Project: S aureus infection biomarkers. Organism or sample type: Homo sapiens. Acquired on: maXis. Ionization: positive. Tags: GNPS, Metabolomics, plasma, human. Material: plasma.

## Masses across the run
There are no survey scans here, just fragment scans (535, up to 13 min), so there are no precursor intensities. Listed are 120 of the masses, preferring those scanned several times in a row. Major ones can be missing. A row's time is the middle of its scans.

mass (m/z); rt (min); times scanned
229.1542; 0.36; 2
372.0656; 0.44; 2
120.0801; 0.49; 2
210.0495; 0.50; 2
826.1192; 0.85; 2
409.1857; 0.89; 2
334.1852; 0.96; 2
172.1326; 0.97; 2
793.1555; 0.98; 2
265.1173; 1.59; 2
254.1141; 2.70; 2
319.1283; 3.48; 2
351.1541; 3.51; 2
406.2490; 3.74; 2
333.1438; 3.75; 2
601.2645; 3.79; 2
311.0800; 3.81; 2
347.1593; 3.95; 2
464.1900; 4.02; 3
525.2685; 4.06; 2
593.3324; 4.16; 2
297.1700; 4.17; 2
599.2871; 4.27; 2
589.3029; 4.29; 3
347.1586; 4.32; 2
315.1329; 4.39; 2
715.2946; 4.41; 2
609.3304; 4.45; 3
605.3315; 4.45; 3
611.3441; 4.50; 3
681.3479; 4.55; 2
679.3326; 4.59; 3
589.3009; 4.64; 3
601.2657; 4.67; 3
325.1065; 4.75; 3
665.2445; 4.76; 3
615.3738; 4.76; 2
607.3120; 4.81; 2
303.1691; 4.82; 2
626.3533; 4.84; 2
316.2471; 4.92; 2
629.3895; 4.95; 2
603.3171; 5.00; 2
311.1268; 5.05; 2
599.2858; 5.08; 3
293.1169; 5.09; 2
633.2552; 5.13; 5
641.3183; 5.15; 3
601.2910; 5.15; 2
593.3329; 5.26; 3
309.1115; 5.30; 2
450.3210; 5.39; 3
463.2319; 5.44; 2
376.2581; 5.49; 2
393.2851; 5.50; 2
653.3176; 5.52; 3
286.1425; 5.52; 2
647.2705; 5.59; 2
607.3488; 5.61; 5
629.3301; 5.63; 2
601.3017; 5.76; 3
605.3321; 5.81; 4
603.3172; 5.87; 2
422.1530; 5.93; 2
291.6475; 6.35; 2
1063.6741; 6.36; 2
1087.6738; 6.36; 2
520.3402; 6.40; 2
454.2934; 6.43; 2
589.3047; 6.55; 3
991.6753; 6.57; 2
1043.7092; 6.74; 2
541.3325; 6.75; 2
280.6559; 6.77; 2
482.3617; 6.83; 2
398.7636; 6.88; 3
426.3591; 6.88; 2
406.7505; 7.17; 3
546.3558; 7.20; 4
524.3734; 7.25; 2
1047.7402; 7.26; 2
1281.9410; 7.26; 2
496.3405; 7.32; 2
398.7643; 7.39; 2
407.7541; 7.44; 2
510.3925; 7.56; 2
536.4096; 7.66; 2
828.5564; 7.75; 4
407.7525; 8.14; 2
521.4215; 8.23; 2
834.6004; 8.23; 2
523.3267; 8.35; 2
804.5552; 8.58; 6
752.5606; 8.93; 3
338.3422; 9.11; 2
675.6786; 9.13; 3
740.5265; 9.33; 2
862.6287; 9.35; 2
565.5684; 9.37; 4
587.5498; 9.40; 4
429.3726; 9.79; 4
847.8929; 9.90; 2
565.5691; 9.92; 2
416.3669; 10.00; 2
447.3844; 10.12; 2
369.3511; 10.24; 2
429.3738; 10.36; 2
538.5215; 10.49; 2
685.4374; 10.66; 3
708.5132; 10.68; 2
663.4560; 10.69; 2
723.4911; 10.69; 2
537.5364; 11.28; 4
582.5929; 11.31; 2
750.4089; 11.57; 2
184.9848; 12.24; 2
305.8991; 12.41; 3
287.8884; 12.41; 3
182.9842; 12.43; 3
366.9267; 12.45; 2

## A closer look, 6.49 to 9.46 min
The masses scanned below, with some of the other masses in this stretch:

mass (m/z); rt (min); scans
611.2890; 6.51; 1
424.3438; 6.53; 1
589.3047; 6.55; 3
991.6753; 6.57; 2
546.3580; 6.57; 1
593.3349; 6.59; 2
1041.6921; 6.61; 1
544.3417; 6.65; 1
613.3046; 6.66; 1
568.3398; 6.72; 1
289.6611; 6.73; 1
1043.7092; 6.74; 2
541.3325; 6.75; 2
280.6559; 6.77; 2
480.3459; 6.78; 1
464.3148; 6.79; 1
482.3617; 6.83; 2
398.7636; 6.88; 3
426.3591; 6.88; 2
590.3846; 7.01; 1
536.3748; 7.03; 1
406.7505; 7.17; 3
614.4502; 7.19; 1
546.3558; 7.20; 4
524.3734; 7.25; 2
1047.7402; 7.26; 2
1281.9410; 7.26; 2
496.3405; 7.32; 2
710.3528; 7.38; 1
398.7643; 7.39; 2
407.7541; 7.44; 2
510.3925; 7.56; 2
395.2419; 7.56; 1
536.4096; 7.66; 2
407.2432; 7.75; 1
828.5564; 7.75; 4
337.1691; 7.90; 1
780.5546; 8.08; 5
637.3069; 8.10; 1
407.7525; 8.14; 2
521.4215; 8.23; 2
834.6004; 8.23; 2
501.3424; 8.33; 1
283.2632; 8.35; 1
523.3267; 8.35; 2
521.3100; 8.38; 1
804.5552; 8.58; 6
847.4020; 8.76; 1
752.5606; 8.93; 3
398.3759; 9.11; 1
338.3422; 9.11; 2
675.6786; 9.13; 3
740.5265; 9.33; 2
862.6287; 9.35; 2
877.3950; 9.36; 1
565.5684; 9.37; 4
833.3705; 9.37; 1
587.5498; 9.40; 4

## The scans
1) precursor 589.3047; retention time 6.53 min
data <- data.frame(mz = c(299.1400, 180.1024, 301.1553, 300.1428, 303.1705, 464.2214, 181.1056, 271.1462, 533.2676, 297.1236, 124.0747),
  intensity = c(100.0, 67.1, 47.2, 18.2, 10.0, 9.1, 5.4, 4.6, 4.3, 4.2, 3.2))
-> Tentatively C=CC1=C(C)C(Cc2[nH]c(Cc3[nH]c(C=C4NC(=O)C(C)=C4CC)c(C)c3CCC(=O)O)c(CCC(=O)O)c2C)NC1=O or a related isomer (C33H40N4O6, [M+H]+). (p = 0.51). Likely class: Tetrapyrroles and derivatives.
Peak formulas, by exact mass: 533.2676 C31H37N2O6+ (C2H4N2 lost) | 180.1024 C10H14NO2+

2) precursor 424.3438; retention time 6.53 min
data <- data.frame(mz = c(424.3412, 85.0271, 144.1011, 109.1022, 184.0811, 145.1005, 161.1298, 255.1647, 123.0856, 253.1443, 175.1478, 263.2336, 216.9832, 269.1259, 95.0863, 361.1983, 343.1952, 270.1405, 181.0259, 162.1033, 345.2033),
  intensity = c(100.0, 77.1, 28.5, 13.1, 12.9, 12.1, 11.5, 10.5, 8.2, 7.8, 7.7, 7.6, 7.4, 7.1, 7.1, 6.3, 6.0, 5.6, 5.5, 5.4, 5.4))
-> Best ion formula, uncertain: C25H46NO4+. (p = 0.90). Likely class: Fatty Acyls.
Peak formulas, by exact mass: 424.3412 precursor | 263.2336 C18H31O+ (C7H15NO3 lost) | 253.1443 C14H21O4+ (C11H25N lost) | 175.1478 C13H19+ | 145.1005 C11H13+ | 144.1011 C7H14NO2+ | 109.1022 C8H13+ | 95.0863 C7H11+ | 85.0271 C4H5O2+

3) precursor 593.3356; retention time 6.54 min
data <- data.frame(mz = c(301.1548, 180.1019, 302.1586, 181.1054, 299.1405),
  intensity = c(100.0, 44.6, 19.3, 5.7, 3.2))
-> The ion is C33H45N4O6+. (p = 0.96). Likely class: Tetrapyrroles and derivatives. A better scan would help confirm this.
Peak formulas, by exact mass: 180.1019 C10H14NO2+

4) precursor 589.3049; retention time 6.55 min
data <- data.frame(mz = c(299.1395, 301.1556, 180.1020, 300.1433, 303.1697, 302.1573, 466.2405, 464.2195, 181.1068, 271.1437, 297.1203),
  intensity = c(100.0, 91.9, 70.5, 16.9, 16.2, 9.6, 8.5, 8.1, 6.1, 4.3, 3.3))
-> Tentatively C=CC1=C(C)C(Cc2[nH]c(Cc3[nH]c(C=C4NC(=O)C(C)=C4CC)c(C)c3CCC(=O)O)c(CCC(=O)O)c2C)NC1=O or a related isomer (C33H40N4O6, [M+H]+). (p = 0.51). Likely class: Tetrapyrroles and derivatives.
Peak formulas, by exact mass: 466.2405 C31H32NO3+ (C2H9N3O3 lost) | 303.1697 C17H23N2O3+ | 271.1437 C16H19N2O2+ | 180.1020 C10H14NO2+

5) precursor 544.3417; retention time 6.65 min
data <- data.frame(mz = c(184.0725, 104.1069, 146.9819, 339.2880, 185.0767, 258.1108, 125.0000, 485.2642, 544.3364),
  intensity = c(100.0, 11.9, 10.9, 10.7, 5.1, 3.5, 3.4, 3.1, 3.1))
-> Probably LPC 20:4, C28H50NO7P, as [M+H]+. (p = 0.87).
Peak formulas, by exact mass: 544.3364 precursor | 339.2880 C21H39O3+ | 184.0725 C5H15NO4P+ | 104.1069 C5H14NO+

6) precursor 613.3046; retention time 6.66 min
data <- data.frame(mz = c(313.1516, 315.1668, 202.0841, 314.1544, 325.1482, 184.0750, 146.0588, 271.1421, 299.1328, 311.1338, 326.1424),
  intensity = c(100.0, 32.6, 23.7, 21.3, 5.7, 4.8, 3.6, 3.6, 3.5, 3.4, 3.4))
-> Best ion formula, uncertain: C35H41N4O6+. A better scan would help confirm this. (p = 0.74).
Peak formulas, by exact mass: 184.0750 C12H10NO+

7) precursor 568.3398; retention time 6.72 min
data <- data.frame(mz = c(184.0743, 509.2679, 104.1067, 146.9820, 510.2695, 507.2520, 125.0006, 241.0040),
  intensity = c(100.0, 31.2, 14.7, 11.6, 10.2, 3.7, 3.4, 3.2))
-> Probably LPC 22:6, C30H50NO7P, as [M+H]+. (p = 0.80).
Peak formulas, by exact mass: 509.2679 C27H42O7P+ (C3H9N lost) | 104.1067 C5H14NO+

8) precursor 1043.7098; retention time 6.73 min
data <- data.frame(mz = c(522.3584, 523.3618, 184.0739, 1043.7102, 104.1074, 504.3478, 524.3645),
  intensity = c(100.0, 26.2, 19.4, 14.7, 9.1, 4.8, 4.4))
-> The ion is C52H105N2O14P2+. Much of the strong signal is not assigned to this ion.

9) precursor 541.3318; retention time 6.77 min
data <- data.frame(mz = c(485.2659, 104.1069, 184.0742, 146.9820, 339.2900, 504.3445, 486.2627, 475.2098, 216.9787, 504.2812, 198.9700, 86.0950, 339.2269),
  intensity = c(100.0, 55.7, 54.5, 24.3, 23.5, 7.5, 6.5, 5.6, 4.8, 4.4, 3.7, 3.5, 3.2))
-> Losses from the precursor: C4H8 to 485.2659. By mass alone: 104.1069 C5H14NO+. Commonly read as 104.1069 (choline), though other structures fit. No formula scored well. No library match.

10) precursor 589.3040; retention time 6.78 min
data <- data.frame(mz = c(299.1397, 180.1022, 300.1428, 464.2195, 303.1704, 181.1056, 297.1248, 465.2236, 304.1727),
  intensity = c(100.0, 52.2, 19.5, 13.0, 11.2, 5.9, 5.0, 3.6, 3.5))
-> Tentatively C=CC1=C(C)C(Cc2[nH]c(Cc3[nH]c(C=C4NC(=O)C(C)=C4CC)c(C)c3CCC(=O)O)c(CCC(=O)O)c2C)NC1=O or a related isomer (C33H40N4O6, [M+H]+). (p = 0.51). Likely class: Tetrapyrroles and derivatives.
Peak formulas, by exact mass: 303.1704 C17H23N2O3+ | 180.1022 C10H14NO2+

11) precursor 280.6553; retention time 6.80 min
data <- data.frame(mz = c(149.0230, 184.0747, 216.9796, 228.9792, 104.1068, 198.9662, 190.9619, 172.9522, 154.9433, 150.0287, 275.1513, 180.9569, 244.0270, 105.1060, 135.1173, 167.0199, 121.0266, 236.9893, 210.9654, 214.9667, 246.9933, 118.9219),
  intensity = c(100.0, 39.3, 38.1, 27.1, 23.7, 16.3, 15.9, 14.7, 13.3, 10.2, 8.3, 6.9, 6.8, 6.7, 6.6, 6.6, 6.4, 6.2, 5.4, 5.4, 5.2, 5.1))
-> No formula scored well. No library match.

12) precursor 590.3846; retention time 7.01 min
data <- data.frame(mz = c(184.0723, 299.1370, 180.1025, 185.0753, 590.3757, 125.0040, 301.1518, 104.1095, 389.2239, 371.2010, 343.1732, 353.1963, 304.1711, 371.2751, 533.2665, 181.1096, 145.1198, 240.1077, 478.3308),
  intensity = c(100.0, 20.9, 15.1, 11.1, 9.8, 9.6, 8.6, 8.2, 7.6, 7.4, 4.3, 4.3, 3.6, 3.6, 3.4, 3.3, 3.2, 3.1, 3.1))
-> Probably PC 22:2, C30H56NO8P, as [M+H]+. (p = 0.73).
Peak formulas, by exact mass: 590.3757 precursor | 371.2010 C19H32O5P+ | 184.0723 C5H15NO4P+ | 180.1025 C10H14NO2+

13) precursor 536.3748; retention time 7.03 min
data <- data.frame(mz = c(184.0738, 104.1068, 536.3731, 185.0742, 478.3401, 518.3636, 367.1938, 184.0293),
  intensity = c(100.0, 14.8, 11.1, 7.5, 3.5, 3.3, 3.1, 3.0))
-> A weak lead: LPC 19:1, C27H54NO7P, [M+H]+. (p = 0.53).
Peak formulas, by exact mass: 536.3731 precursor | 104.1068 C5H14NO+

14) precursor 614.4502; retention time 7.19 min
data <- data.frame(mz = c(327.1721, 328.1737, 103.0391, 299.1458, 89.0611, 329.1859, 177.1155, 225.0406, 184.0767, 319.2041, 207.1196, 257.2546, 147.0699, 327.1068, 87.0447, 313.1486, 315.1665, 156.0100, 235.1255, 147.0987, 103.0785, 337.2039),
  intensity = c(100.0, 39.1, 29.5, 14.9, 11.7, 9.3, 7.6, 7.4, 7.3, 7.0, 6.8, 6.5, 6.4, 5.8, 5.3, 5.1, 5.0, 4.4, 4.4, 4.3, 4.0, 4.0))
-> By mass alone: 89.0611 C4H9O2+, 87.0447 C4H7O2+. No formula scored well. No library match.

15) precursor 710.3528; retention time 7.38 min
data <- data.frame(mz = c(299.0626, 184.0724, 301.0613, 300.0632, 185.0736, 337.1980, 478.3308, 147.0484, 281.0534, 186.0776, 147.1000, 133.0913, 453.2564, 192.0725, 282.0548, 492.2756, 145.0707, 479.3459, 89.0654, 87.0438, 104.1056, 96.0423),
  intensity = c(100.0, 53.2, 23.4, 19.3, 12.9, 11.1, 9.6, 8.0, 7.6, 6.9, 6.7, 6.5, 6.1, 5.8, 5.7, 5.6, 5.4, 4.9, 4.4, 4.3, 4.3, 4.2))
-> Likely siloxane background ion. (p = 0.95)

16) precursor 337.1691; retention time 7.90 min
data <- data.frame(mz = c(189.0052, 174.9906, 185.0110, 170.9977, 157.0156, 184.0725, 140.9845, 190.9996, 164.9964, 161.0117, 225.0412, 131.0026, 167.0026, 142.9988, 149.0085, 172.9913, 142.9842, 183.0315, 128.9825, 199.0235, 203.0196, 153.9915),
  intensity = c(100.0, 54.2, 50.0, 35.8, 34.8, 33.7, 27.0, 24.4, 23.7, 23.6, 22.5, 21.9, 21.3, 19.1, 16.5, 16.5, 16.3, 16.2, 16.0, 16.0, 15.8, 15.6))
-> Likely metal adduct ion. (p = 0.71)

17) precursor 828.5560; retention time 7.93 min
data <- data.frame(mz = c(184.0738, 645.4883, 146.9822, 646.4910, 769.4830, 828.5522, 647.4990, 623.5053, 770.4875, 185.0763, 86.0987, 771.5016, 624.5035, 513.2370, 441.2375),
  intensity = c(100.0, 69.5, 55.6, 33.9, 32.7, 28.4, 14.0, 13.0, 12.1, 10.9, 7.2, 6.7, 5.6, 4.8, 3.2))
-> Best ion formula, uncertain: C46H80NNaO8P+. (p = 0.89). Likely class: Glycerophospholipids.
Peak formulas, by exact mass: 828.5522 precursor | 771.5016 C43H73NaO8P+ (C3H7N lost) | 769.4830 C43H71NaO8P+ (C3H9N lost) | 513.2370 C27H39NaO6P+

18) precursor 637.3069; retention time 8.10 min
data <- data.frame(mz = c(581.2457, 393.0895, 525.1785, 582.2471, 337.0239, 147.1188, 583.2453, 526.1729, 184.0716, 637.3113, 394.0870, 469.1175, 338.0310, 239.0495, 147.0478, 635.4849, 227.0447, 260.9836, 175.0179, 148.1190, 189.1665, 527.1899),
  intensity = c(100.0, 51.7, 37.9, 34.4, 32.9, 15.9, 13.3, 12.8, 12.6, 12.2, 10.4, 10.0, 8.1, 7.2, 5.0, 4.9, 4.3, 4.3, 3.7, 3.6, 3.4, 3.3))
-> Best ion formula, uncertain: C33H51O8P2+. (p = 0.58).
Candidates for C33H50O8P2 [M+H]+, with the chance of each: CC(C)(C)c1ccc(OP2(=O)OCC3(CO2)COP(=O)(Oc2ccc(C(C)(C)C)cc2C(C)(C)C)OC3)c(C(C)(C)C)c1 47% | something else 53%
Peak formulas, by exact mass: 637.3113 precursor | 581.2457 C29H43O8P2+ (C4H8 lost) | 525.1785 C25H35O8P2+ (C8H16 lost) | 469.1175 C21H27O8P2+ (C12H24 lost) | 393.0895 C15H23O8P2+ | 260.9836 C12H7O3P2+ | 227.0447 C10H12O4P+

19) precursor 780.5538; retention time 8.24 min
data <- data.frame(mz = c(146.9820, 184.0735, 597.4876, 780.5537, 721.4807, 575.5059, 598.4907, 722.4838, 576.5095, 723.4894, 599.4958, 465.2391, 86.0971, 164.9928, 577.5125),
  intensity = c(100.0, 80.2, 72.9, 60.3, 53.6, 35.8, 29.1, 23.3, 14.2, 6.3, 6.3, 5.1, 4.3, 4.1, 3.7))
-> A weak lead: PC 34:2, C42H80NO8P, [M+Na]+. (p = 0.61).
Peak formulas, by exact mass: 780.5537 precursor | 721.4807 C39H71NaO8P+ (C3H9N lost) | 465.2391 C23H39NaO6P+ | 146.9820 C2H5NaO4P+ | 86.0971 C5H12N+

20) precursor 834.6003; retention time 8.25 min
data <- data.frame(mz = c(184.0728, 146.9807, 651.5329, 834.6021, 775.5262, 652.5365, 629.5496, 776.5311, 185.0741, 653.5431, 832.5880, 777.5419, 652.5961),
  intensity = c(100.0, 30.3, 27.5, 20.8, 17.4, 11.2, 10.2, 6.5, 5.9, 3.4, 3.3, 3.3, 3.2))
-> Probably PC 40:6, C48H84NO8P, as [M+H]+. A better scan would help confirm this. (p = 0.87).
Peak formulas, by exact mass: 834.6021 precursor | 775.5262 C45H76O8P+ (C3H9N lost) | 629.5496 C41H73O4+ | 184.0728 C5H15NO4P+

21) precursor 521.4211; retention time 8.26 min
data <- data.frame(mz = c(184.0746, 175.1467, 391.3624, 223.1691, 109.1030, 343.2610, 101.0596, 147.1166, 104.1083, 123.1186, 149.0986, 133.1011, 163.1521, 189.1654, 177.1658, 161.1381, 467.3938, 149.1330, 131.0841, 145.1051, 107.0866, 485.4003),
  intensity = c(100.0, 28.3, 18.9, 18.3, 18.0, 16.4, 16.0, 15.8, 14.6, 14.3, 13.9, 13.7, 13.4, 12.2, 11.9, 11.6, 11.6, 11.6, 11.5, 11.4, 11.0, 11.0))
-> Losses from the precursor: 2 H2O to 485.4003. By mass alone: 149.1330 C11H17+, 123.1186 C9H15+, 107.0866 C8H11+, 104.1083 C5H14NO+. No formula scored well. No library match.

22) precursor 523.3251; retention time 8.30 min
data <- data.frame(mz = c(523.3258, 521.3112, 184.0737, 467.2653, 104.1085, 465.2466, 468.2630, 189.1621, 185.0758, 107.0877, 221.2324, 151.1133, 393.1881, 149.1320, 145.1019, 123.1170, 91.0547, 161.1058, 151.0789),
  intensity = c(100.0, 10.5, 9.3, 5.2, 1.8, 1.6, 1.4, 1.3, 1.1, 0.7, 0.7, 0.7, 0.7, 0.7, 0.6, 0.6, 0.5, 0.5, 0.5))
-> Losses from the precursor: C4H8 to 467.2653. By mass alone: 151.1133 C10H15O+, 104.1085 C5H14NO+. Commonly read as 104.1085 (choline), though other structures fit. No formula scored well. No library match.

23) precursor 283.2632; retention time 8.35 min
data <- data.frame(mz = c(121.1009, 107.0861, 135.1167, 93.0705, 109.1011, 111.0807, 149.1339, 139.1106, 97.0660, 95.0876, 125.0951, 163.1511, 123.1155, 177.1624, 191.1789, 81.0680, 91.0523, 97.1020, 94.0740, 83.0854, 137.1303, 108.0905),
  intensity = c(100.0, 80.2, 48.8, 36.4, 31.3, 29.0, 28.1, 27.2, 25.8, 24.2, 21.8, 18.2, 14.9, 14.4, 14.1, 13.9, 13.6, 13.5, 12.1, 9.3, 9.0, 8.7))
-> Likely formula C18H34O2 ([M+H]+, ion C18H35O2+). (p = 0.85). Likely class: Fatty Acyls.
Peak formulas, by exact mass: 149.1339 C11H17+ | 139.1106 C9H15O+ (C9H20O lost) | 135.1167 C10H15+ | 125.0951 C8H13O+ (C10H22O lost) | 123.1155 C9H15+ (C9H20O2 lost) | 121.1009 C9H13+ | 111.0807 C7H11O+ (C11H24O lost) | 109.1011 C8H13+ (C10H22O2 lost) | 107.0861 C8H11+ | 97.1020 C7H13+ (C11H22O2 lost) | 97.0660 C6H9O+ (C12H26O lost) | 93.0705 C7H9+ | 91.0523 C7H7+ | 83.0854 C6H11+ | 81.0680 C6H9+

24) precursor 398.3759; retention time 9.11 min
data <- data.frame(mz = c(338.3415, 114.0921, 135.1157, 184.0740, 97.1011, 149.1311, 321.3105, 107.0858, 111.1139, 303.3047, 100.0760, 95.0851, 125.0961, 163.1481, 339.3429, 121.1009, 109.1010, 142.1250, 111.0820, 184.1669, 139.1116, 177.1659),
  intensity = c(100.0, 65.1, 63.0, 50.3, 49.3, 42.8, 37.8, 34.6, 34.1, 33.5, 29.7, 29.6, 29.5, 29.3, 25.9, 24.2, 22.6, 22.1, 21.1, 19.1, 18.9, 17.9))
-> By mass alone: 111.0820 C7H11O+, 97.1011 C7H13+. Formula candidates: C23H48N3O2+, score 0.10. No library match.

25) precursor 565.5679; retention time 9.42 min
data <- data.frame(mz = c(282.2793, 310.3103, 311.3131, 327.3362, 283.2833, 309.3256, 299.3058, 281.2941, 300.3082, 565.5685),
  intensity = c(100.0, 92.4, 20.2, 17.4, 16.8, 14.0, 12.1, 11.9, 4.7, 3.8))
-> Likely N-[2-(hexadecanoylamino)ethyl]octadecanamide, CCCCCCCCCCCCCCCCCC(=O)NCCNC(=O)CCCCCCCCCCCCCCC or a close isomer (C36H72N2O2, [M+H]+). (p = 0.73). Likely class: Fatty Acyls.
Peak formulas, by exact mass: 565.5685 precursor | 327.3362 C20H43N2O+ | 310.3103 C20H40NO+ | 309.3256 C20H41N2+ | 299.3058 C18H39N2O+ | 282.2793 C18H36NO+ | 281.2941 C18H37N2+

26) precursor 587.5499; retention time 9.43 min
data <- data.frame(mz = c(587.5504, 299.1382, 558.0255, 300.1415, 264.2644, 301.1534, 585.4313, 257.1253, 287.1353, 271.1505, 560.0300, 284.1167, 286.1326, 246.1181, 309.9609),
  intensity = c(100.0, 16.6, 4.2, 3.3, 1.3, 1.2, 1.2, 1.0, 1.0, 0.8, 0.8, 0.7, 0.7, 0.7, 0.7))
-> Elutes with scan 25, and the two masses fit one molecule, C36H72N2O2, as [M+H]+ there and [M+Na]+ here. So this ion is probably C36H72N2NaO2+.

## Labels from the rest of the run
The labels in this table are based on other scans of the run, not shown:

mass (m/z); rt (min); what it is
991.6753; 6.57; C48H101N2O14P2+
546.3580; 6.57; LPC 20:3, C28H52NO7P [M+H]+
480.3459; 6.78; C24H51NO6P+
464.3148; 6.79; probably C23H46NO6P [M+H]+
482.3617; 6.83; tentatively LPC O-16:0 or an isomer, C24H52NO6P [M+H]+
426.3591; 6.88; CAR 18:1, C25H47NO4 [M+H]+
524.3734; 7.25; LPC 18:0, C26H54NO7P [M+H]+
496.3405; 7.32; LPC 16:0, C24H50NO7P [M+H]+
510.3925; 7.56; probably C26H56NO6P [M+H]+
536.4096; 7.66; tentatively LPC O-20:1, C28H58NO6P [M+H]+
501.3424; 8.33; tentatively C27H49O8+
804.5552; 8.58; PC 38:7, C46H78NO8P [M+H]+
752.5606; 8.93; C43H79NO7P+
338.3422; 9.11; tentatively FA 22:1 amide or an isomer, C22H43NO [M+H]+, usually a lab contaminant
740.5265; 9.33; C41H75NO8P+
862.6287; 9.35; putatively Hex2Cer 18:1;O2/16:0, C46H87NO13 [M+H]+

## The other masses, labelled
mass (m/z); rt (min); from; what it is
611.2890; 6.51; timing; probably [M+Na]+ of the molecule that gives 589.3047 (C33H40N4O6)
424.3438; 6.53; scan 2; tentatively C25H46NO4+
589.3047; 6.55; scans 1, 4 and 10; tentatively C=CC1=C(C)C(Cc2[nH]c(Cc3[nH]c(C=C4NC(=O)C(C)=C4CC)c(C)c3CCC(=O)O)c(CCC(=O)O)c2C)NC1=O or an isomer, C33H40N4O6 [M+H]+
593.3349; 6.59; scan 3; probably C33H45N4O6+
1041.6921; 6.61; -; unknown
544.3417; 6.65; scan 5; likely LPC 20:4, C28H50NO7P [M+H]+
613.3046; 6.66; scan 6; tentatively C35H41N4O6+
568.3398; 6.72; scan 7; likely LPC 22:6, C30H50NO7P [M+H]+
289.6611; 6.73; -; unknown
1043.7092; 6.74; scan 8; probably C52H105N2O14P2+ (the spectrum may be mixed)
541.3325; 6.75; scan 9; unknown
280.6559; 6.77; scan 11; unknown
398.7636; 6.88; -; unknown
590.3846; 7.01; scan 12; likely PC 22:2, C30H56NO8P [M+H]+
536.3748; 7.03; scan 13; tentatively LPC 19:1, C27H54NO7P [M+H]+
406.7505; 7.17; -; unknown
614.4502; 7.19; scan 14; unknown
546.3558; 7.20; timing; probably [M+Na]+ of the molecule that gives 524.3734 (LPC 18:0)
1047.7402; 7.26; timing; probably [2M+H]+ of the molecule that gives 524.3734 (LPC 18:0)
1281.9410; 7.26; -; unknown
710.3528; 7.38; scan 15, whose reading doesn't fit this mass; unknown
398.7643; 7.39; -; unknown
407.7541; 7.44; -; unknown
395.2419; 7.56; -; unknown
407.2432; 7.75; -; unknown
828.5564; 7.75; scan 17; tentatively C46H80NNaO8P+
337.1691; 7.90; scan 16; probably a metal adduct ion
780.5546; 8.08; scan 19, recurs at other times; tentatively PC 34:2, C42H80NO8P [M+Na]+ (perhaps background, or a peak's tail)
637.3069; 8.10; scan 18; tentatively C33H51O8P2+
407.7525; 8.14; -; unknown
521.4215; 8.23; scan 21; unknown
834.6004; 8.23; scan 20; likely PC 40:6, C48H84NO8P [M+H]+
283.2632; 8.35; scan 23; probably C18H34O2 [M+H]+
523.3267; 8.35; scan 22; unknown
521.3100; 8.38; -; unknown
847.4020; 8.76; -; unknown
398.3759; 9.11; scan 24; unknown
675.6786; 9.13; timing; probably [2M+H]+ of the molecule that gives 338.3422 (tentatively FA 22:1 amide or an isomer), usually a lab contaminant
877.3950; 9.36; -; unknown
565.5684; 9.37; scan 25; likely N-[2-(hexadecanoylamino)ethyl]octadecanamide or an isomer, C36H72N2O2 [M+H]+, usually a lab contaminant
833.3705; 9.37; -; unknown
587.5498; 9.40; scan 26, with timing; probably [M+Na]+ of the molecule that gives 565.5684 (likely N-[2-(hexadecanoylamino)ethyl]octadecanamide or an isomer), usually a lab contaminant

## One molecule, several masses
- At 6.55 min, 2 masses probably come from one molecule, tentatively C=CC1=C(C)C(Cc2[nH]c(Cc3[nH]c(C=C4NC(=O)C(C)=C4CC)c(C)c3CCC(=O)O)c(CCC(=O)O)c2C)NC1=O or an isomer (C33H40N4O6): 589.3047 [M+H]+ and 611.2890 [M+Na]+.
- At 7.25 min, 3 masses probably come from one molecule, LPC 18:0 (C26H54NO7P): 524.3734 [M+H]+, 546.3558 [M+Na]+ and 1047.7402 [2M+H]+.
- At 9.11 min, 2 masses probably come from one molecule, tentatively FA 22:1 amide or an isomer (C22H43NO), usually a lab contaminant: 338.3422 [M+H]+ and 675.6786 [2M+H]+.
- At 9.37 min, 2 masses probably come from one molecule, likely N-[2-(hexadecanoylamino)ethyl]octadecanamide or an isomer (C36H72N2O2), usually a lab contaminant: 565.5684 [M+H]+ and 587.5498 [M+Na]+.